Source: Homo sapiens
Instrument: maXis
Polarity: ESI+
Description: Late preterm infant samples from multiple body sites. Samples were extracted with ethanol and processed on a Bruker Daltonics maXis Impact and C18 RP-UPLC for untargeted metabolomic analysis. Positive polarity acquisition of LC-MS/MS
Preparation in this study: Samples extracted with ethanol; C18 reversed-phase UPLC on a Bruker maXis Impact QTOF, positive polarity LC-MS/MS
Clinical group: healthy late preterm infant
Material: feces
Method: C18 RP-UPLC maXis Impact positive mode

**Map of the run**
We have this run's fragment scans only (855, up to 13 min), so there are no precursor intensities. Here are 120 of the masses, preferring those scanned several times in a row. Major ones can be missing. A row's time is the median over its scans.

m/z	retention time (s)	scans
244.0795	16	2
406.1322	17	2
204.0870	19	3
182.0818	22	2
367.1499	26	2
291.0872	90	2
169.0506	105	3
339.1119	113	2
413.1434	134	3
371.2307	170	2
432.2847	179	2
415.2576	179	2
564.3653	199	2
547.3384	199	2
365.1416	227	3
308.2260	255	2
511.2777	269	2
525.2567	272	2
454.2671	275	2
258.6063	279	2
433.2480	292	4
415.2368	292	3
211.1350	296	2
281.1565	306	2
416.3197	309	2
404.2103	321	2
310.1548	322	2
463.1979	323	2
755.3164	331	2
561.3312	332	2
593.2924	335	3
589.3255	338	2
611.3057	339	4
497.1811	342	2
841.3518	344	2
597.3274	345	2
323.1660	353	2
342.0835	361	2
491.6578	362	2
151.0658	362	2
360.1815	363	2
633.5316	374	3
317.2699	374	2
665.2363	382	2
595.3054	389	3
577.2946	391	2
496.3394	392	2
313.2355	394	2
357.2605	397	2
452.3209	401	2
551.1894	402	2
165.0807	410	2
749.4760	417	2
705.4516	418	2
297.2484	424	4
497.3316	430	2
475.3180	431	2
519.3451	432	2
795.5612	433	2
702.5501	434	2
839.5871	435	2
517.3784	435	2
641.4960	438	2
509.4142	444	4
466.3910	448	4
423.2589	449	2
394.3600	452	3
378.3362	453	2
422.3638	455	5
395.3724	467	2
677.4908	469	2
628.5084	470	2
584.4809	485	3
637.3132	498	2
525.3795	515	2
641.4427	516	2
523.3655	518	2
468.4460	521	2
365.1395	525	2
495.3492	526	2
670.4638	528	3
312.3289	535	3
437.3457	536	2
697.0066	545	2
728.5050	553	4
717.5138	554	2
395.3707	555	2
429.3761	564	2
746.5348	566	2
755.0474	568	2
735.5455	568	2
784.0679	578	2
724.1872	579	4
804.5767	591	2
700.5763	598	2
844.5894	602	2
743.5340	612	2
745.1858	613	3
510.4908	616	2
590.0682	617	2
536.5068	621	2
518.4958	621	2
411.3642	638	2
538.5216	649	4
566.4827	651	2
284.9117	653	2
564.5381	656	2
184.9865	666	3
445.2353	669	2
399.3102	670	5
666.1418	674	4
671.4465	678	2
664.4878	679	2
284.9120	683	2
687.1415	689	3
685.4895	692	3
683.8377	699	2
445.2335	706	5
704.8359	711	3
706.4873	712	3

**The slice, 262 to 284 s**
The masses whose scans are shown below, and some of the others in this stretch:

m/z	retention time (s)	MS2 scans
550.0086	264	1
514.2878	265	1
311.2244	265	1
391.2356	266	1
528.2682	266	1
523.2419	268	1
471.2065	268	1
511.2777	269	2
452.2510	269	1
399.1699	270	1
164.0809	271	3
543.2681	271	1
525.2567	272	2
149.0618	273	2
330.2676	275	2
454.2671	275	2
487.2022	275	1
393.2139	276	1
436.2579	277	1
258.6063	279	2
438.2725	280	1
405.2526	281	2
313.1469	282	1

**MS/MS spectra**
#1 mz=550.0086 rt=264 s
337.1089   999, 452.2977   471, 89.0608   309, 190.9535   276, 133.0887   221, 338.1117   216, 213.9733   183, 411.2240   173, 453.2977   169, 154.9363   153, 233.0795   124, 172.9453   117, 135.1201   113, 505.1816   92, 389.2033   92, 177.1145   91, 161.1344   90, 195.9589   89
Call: Small ions: 161.1344 C12H17+, 89.0608 C4H9O2+. Possible markers: 89.0608 (polyethylene glycol unit).

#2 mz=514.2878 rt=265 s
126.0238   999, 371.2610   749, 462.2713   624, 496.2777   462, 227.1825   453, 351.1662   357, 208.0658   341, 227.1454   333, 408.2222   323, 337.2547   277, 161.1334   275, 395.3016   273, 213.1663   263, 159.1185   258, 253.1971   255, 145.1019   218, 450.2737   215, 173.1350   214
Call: Ion formula probably C26H44NO7S+. Confidence 0.59. Likely class: Steroids and steroid derivatives.
Peak assignments:
m/z 126.0238 C2H8NO3S+
m/z 145.1019 C11H13+
m/z 159.1185 C12H15+
m/z 161.1334 C12H17+
m/z 173.1350 C13H17+
m/z 208.0658 C7H14NO4S+
m/z 213.1663 C16H21+
m/z 227.1454 C16H19O+
m/z 253.1971 C19H25+
m/z 337.2547 C24H33O+
m/z 351.1662 C19H27O4S+
m/z 408.2222 C22H34NO4S+
m/z 450.2737 C25H40NO4S+ loss of CH2O2 + H2O
m/z 496.2777 C26H42NO6S+ loss of H2O

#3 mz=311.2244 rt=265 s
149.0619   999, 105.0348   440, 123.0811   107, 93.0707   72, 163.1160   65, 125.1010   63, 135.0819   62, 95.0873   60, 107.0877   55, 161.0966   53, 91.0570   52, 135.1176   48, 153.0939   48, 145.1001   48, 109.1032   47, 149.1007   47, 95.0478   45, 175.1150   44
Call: The ion is C18H31O4+. Confidence 0.99.
Peak assignments:
m/z 93.0707 C7H9+
m/z 95.0873 C7H11+
m/z 105.0348 C7H5O+
m/z 107.0877 C8H11+
m/z 109.1032 C8H13+
m/z 123.0811 C8H11O+
m/z 135.0819 C9H11O+
m/z 135.1176 C10H15+
m/z 149.0619 C9H9O2+
m/z 161.0966 C11H13O+

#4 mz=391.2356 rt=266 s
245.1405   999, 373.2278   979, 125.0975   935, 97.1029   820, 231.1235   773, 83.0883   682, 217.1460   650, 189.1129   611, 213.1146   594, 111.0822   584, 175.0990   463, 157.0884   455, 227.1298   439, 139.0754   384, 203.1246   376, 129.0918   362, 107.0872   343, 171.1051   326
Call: Ion formula probably C19H35O8+.
Peak assignments:
m/z 97.1029 C7H13+
m/z 107.0872 C8H11+
m/z 111.0822 C7H11O+
m/z 125.0975 C8H13O+
m/z 129.0918 C7H13O2+
m/z 139.0754 C8H11O2+
m/z 157.0884 C8H13O3+
m/z 175.0990 C8H15O4+
m/z 189.1129 C9H17O4+
m/z 213.1146 C11H17O4+
m/z 217.1460 C11H21O4+
m/z 227.1298 C12H19O4+
m/z 231.1235 C11H19O5+
m/z 245.1405 C12H21O5+
m/z 373.2278 C19H33O7+ loss of H2O

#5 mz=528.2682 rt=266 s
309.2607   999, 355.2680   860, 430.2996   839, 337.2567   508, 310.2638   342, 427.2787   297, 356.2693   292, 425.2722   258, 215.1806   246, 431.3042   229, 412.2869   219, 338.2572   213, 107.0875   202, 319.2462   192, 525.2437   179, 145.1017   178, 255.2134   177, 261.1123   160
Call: Likely formula C26H41NO8S ([M+H]+, ion C26H42NO8S+). Confidence 0.79. Likely class: Steroids and steroid derivatives.
Candidates for C26H41NO8S [M+H]+, with the chance of each:
CC(CCC(=O)NCC(=O)O)C1CCC2C3CCC4CC(OS(=O)(=O)O)CCC4(C)C3CC(=O)C12C (in silico) (0.12)
something else (0.88)
Peak assignments:
m/z 107.0875 C8H11+
m/z 145.1017 C11H13+
m/z 215.1806 C16H23+
m/z 261.1123 C15H17O4+
m/z 412.2869 C23H42NO3S+
m/z 425.2722 C24H41O4S+
m/z 430.2996 C26H40NO4+ loss of H2O4S

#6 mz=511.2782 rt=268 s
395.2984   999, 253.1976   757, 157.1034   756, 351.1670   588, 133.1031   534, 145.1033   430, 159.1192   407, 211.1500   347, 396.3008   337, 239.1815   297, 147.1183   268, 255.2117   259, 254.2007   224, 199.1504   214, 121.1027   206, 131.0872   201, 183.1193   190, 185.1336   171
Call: Likely formula C27H42O7S ([M+H]+, ion C27H43O7S+). Confidence 0.75. Likely class: Steroids and steroid derivatives.
Peak assignments:
m/z 121.1027 C9H13+
m/z 131.0872 C10H11+
m/z 133.1031 C10H13+
m/z 145.1033 C11H13+
m/z 147.1183 C11H15+
m/z 157.1034 C12H13+
m/z 159.1192 C12H15+
m/z 183.1193 C14H15+
m/z 185.1336 C14H17+
m/z 199.1504 C15H19+
m/z 211.1500 C16H19+
m/z 239.1815 C18H23+
m/z 255.2117 C19H27+
m/z 351.1670 C19H27O4S+
m/z 395.2984 C24H43O2S+

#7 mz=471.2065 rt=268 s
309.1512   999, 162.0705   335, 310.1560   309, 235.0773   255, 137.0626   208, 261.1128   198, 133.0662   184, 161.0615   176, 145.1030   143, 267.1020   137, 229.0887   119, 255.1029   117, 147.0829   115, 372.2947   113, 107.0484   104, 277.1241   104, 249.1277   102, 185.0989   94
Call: Ion formula probably C26H31O8+. This scan alone may not settle the call. Confidence 0.67.
Peak assignments:
m/z 107.0484 C7H7O+
m/z 133.0662 C9H9O+
m/z 145.1030 C11H13+
m/z 147.0829 C10H11O+
m/z 161.0615 C10H9O2+
m/z 185.0989 C13H13O+
m/z 229.0887 C14H13O3+
m/z 235.0773 C16H11O2+
m/z 249.1277 C18H17O+
m/z 255.1029 C16H15O3+
m/z 261.1128 C15H17O4+
m/z 267.1020 C17H15O3+
m/z 277.1241 C19H17O2+
m/z 309.1512 C20H21O3+

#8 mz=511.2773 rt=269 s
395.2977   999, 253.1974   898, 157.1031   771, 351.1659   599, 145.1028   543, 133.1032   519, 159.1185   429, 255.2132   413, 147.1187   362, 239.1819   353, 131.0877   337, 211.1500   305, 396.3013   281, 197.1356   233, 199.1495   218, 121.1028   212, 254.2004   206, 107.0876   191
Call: Likely formula C27H42O7S ([M+H]+, ion C27H43O7S+). Confidence 0.75. Likely class: Steroids and steroid derivatives.
Peak assignments:
m/z 107.0876 C8H11+
m/z 121.1028 C9H13+
m/z 131.0877 C10H11+
m/z 133.1032 C10H13+
m/z 145.1028 C11H13+
m/z 147.1187 C11H15+
m/z 157.1031 C12H13+
m/z 159.1185 C12H15+
m/z 199.1495 C15H19+
m/z 211.1500 C16H19+
m/z 239.1819 C18H23+
m/z 253.1974 C19H25+
m/z 351.1659 C19H27O4S+
m/z 395.2977 C24H43O2S+

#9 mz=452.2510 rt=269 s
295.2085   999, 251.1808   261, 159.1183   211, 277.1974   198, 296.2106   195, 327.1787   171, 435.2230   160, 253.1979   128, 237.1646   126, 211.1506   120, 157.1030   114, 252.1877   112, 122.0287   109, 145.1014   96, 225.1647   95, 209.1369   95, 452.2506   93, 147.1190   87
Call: Likely formula C24H37NO5S ([M+H]+, ion C24H38NO5S+). Confidence 0.74. Likely class: Steroids and steroid derivatives.
Peak assignments:
m/z 122.0287 C3H8NO2S+
m/z 145.1014 C11H13+
m/z 147.1190 C11H15+
m/z 157.1030 C12H13+
m/z 159.1183 C12H15+
m/z 209.1369 C13H21S+
m/z 211.1506 C16H19+
m/z 225.1647 C17H21+
m/z 237.1646 C18H21+
m/z 251.1808 C19H23+
m/z 277.1974 C21H25+
m/z 327.1787 C21H27OS+
m/z 435.2230 C24H35O5S+ loss of NH3
m/z 452.2506 C24H38NO5S+ precursor

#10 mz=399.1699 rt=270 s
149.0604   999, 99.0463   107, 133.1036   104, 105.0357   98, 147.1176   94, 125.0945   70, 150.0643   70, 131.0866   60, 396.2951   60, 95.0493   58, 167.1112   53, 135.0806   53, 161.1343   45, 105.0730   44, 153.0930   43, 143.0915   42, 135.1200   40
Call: Ion formula probably C19H27O9+. This scan alone may not settle the call. Confidence 0.66.
Candidates for C19H26O9 [M+H]+, with the chance of each:
O=C(O)CCC(=O)OCCOCCOCCOCCOC(=O)c1ccccc1 (in silico) (0.13)
something else (0.87)
Peak assignments:
m/z 95.0493 C6H7O+
m/z 105.0357 C7H5O+
m/z 131.0866 C10H11+
m/z 135.0806 C9H11O+
m/z 147.1176 C11H15+
m/z 149.0604 C9H9O2+
m/z 153.0930 C9H13O2+
m/z 161.1343 C12H17+

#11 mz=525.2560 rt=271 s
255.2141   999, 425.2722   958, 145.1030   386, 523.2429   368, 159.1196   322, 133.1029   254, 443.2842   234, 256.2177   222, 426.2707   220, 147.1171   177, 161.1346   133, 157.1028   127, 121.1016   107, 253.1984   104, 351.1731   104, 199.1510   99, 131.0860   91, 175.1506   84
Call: Small ions: 157.1028 C12H13+, 145.1030 C11H13+, 133.1029 C10H13+.

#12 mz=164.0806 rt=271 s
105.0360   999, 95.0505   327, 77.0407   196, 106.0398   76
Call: Ion formula probably C10H11O2+. What was isolated is the M+1 isotope of that ion.

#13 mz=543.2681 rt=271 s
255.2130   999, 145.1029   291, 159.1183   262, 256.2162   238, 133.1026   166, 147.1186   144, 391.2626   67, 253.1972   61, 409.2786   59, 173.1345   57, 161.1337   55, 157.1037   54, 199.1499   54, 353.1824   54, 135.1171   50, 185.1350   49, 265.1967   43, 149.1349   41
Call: Small ions: 161.1337 C12H17+, 159.1183 C12H15+, 147.1186 C11H15+, 145.1029 C11H13+, 133.1026 C10H13+.

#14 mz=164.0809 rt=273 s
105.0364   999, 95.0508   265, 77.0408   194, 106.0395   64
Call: Ion formula probably C10H11O2+. What was isolated is the M+1 isotope of that ion.

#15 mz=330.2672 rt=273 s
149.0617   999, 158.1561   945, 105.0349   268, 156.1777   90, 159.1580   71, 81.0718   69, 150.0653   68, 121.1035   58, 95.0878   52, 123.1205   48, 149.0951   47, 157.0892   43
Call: Likely formula C18H35NO4 ([M+H]+, ion C18H36NO4+). This scan alone may not settle the call. Confidence 0.81.
Peak assignments:
m/z 81.0718 C6H9+
m/z 105.0349 C7H5O+
m/z 149.0617 C9H9O2+
m/z 158.1561 C9H20NO+

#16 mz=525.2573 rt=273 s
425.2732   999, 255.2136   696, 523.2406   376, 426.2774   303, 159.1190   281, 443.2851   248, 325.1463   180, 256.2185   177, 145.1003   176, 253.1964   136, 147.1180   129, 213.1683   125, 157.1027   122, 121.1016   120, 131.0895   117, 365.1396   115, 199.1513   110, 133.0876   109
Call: Small ions: 157.1027 C12H13+, 147.1180 C11H15+.

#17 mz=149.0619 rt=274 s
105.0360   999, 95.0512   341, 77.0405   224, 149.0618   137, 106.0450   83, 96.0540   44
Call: Ion formula probably C9H9O2+. This scan alone may not settle the call. Much of the strong signal is not assigned to this ion.

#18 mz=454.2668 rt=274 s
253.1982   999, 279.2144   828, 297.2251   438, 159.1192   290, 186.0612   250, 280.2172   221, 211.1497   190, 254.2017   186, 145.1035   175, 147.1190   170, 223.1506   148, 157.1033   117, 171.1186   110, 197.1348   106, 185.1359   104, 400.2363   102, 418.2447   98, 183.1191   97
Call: Likely formula C24H39NO5S ([M+H]+, ion C24H40NO5S+). Confidence 0.73. Likely class: Steroids and steroid derivatives.
Peak assignments:
m/z 145.1035 C11H13+
m/z 147.1190 C11H15+
m/z 157.1033 C12H13+
m/z 159.1192 C12H15+
m/z 171.1186 C13H15+
m/z 183.1191 C14H15+
m/z 185.1359 C11H21S+
m/z 186.0612 C8H12NO2S+
m/z 197.1348 C15H17+
m/z 211.1497 C16H19+
m/z 223.1506 C17H19+
m/z 400.2363 C24H34NO2S+ loss of 3 H2O
m/z 418.2447 C24H36NO3S+ loss of 2 H2O

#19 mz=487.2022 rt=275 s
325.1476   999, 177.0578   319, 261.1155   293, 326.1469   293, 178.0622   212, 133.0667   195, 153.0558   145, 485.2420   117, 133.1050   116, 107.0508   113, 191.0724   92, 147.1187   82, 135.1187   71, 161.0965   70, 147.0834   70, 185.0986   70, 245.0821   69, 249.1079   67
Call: Neutral losses: C6H10O5 to 325.1476. Small ions: 147.1187 C11H15+, 135.1187 C10H15+.

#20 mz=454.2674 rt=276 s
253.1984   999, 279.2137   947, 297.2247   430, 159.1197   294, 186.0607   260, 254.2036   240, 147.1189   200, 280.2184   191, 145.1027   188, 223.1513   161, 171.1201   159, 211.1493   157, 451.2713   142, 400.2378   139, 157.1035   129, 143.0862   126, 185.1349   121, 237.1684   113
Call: Ion formula probably C24H40NO5S+. This scan alone may not settle the call. Confidence 0.70.
Peak assignments:
m/z 143.0862 C11H11+
m/z 145.1027 C11H13+
m/z 147.1189 C11H15+
m/z 157.1035 C12H13+
m/z 159.1197 C9H19S+
m/z 171.1201 C10H19S+
m/z 185.1349 C14H17+
m/z 186.0607 C8H12NO2S+
m/z 211.1493 C16H19+
m/z 237.1684 C15H25S+

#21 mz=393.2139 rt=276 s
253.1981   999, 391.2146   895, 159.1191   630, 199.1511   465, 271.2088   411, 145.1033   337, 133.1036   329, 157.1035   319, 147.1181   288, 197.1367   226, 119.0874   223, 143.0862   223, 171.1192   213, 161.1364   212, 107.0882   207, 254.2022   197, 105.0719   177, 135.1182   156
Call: Ion formula probably C22H33O4S+. Confidence 0.53.
Candidates for C22H32O4S [M+H]+, with the chance of each:
C=CCS(=O)(=O)OC1CCC2(C)C(=CCC3C4CCC(=O)C4(C)CCC32)C1 (0.07)
CC12CCC(O)CC1=CCC1C2CCC2(C)C(=O)CC(SCCC(=O)O)C12 (0.03)
something else (0.90)
Peak assignments:
m/z 105.0719 C8H9+
m/z 119.0874 C9H11+
m/z 133.1036 C10H13+
m/z 135.1182 C10H15+
m/z 143.0862 C11H11+
m/z 145.1033 C11H13+
m/z 147.1181 C11H15+
m/z 157.1035 C12H13+
m/z 159.1191 C12H15+
m/z 161.1364 C9H21S+
m/z 171.1192 C13H15+
m/z 197.1367 C12H21S+

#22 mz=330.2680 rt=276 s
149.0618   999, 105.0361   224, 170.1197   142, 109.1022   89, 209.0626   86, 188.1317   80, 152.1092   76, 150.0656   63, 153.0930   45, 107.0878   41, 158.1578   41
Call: Ion formula probably C18H36NO4+. Confidence 0.51.
Peak assignments:
m/z 109.1022 C8H13+
m/z 149.0618 C9H9O2+
m/z 152.1092 C9H14NO+
m/z 153.0930 C9H13O2+
m/z 170.1197 C9H16NO2+

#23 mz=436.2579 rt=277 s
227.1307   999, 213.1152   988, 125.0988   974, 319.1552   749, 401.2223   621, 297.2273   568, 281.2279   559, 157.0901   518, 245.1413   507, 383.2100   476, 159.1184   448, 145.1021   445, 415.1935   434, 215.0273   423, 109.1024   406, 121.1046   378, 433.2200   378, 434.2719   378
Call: The ion is C20H38NO9+. This scan alone may not settle the call. Confidence 0.95.
Peak assignments:
m/z 109.1024 C8H13+
m/z 145.1021 C11H13+
m/z 159.1184 C12H15+
m/z 213.1152 C11H17O4+
m/z 227.1307 C12H19O4+
m/z 245.1413 C12H21O5+
m/z 319.1552 C18H23O5+
m/z 383.2100 C20H31O7+ loss of 2 H2O + NH3
m/z 401.2223 C20H33O8+ loss of H2O + NH3

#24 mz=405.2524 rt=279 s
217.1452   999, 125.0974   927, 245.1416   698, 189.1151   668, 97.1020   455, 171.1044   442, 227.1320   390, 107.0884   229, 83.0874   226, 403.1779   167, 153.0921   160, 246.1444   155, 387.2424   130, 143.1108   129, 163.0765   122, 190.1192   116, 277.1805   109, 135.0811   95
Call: Ion formula probably C20H37O8+.
Peak assignments:
m/z 83.0874 C6H11+
m/z 97.1020 C7H13+
m/z 125.0974 C8H13O+
m/z 135.0811 C9H11O+
m/z 153.0921 C9H13O2+
m/z 163.0765 C10H11O2+
m/z 189.1151 C9H17O4+
m/z 217.1452 C11H21O4+
m/z 245.1416 C12H21O5+
m/z 277.1805 C17H25O3+
m/z 387.2424 C20H35O7+ loss of H2O

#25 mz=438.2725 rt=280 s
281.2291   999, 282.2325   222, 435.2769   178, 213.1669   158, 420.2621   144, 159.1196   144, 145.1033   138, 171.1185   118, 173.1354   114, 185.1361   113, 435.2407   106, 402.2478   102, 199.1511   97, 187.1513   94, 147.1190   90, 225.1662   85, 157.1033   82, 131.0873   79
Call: Ion formula probably C24H40NO4S+. This scan alone may not settle the call. Confidence 0.67.
Peak assignments:
m/z 131.0873 C10H11+
m/z 145.1033 C11H13+
m/z 147.1190 C11H15+
m/z 157.1033 C12H13+
m/z 159.1196 C9H19S+
m/z 171.1185 C13H15+
m/z 173.1354 C10H21S+
m/z 185.1361 C11H21S+
m/z 187.1513 C11H23S+
m/z 225.1662 C17H21+
m/z 402.2478 C24H36NO2S+ loss of 2 H2O
m/z 420.2621 C24H38NO3S+ loss of H2O

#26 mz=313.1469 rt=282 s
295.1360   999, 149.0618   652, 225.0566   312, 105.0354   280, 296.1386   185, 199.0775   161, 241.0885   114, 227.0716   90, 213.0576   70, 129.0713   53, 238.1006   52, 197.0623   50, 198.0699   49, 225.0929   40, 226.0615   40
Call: Likely formula C19H20O4 ([M+H]+, ion C19H21O4+). Confidence 0.82.
Peak assignments:
m/z 105.0354 C7H5O+
m/z 129.0713 C10H9+
m/z 149.0618 C9H9O2+
m/z 197.0623 C13H9O2+
m/z 199.0775 C13H11O2+
m/z 213.0576 C13H9O3+
m/z 225.0566 C14H9O3+ loss of C5H12O
m/z 225.0929 C15H13O2+ loss of C4H8O2
m/z 227.0716 C14H11O3+ loss of C5H10O
m/z 241.0885 C15H13O3+ loss of C4H8O
m/z 295.1360 C19H19O3+ loss of H2O

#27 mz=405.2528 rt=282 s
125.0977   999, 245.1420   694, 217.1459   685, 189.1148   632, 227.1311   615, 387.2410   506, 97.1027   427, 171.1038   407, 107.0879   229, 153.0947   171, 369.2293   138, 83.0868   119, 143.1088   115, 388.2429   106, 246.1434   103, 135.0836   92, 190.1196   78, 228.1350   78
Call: Ion formula probably C20H37O8+.
Peak assignments:
m/z 83.0868 C6H11+
m/z 97.1027 C7H13+
m/z 125.0977 C8H13O+
m/z 143.1088 C8H15O2+
m/z 171.1038 C9H15O3+
m/z 189.1148 C9H17O4+
m/z 217.1459 C11H21O4+
m/z 227.1311 C12H19O4+
m/z 245.1420 C12H21O5+
m/z 369.2293 C20H33O6+ loss of 2 H2O
m/z 387.2410 C20H35O7+ loss of H2O

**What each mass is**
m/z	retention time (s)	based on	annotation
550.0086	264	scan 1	unknown
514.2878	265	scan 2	tentatively C26H44NO7S+
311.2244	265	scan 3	C18H31O4+
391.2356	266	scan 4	tentatively C19H35O8+
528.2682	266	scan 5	probably C26H41NO8S [M+H]+
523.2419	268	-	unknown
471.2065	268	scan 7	tentatively C26H31O8+
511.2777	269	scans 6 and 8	probably C27H42O7S [M+H]+
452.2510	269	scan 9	probably C24H37NO5S [M+H]+
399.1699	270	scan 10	tentatively C19H27O9+
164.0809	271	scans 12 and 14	perhaps an isotope peak of C10H11O2+
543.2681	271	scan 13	unknown
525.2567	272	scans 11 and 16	unknown
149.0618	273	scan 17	tentatively C9H9O2+ (the spectrum may be mixed)
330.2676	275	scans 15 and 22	probably C18H35NO4 [M+H]+
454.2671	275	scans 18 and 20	probably C24H39NO5S [M+H]+
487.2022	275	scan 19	unknown
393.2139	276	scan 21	tentatively C22H33O4S+
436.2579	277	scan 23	probably C20H38NO9+
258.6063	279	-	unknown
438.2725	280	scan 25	tentatively C24H40NO4S+
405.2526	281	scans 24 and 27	tentatively C20H37O8+
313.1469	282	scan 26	probably C19H20O4 [M+H]+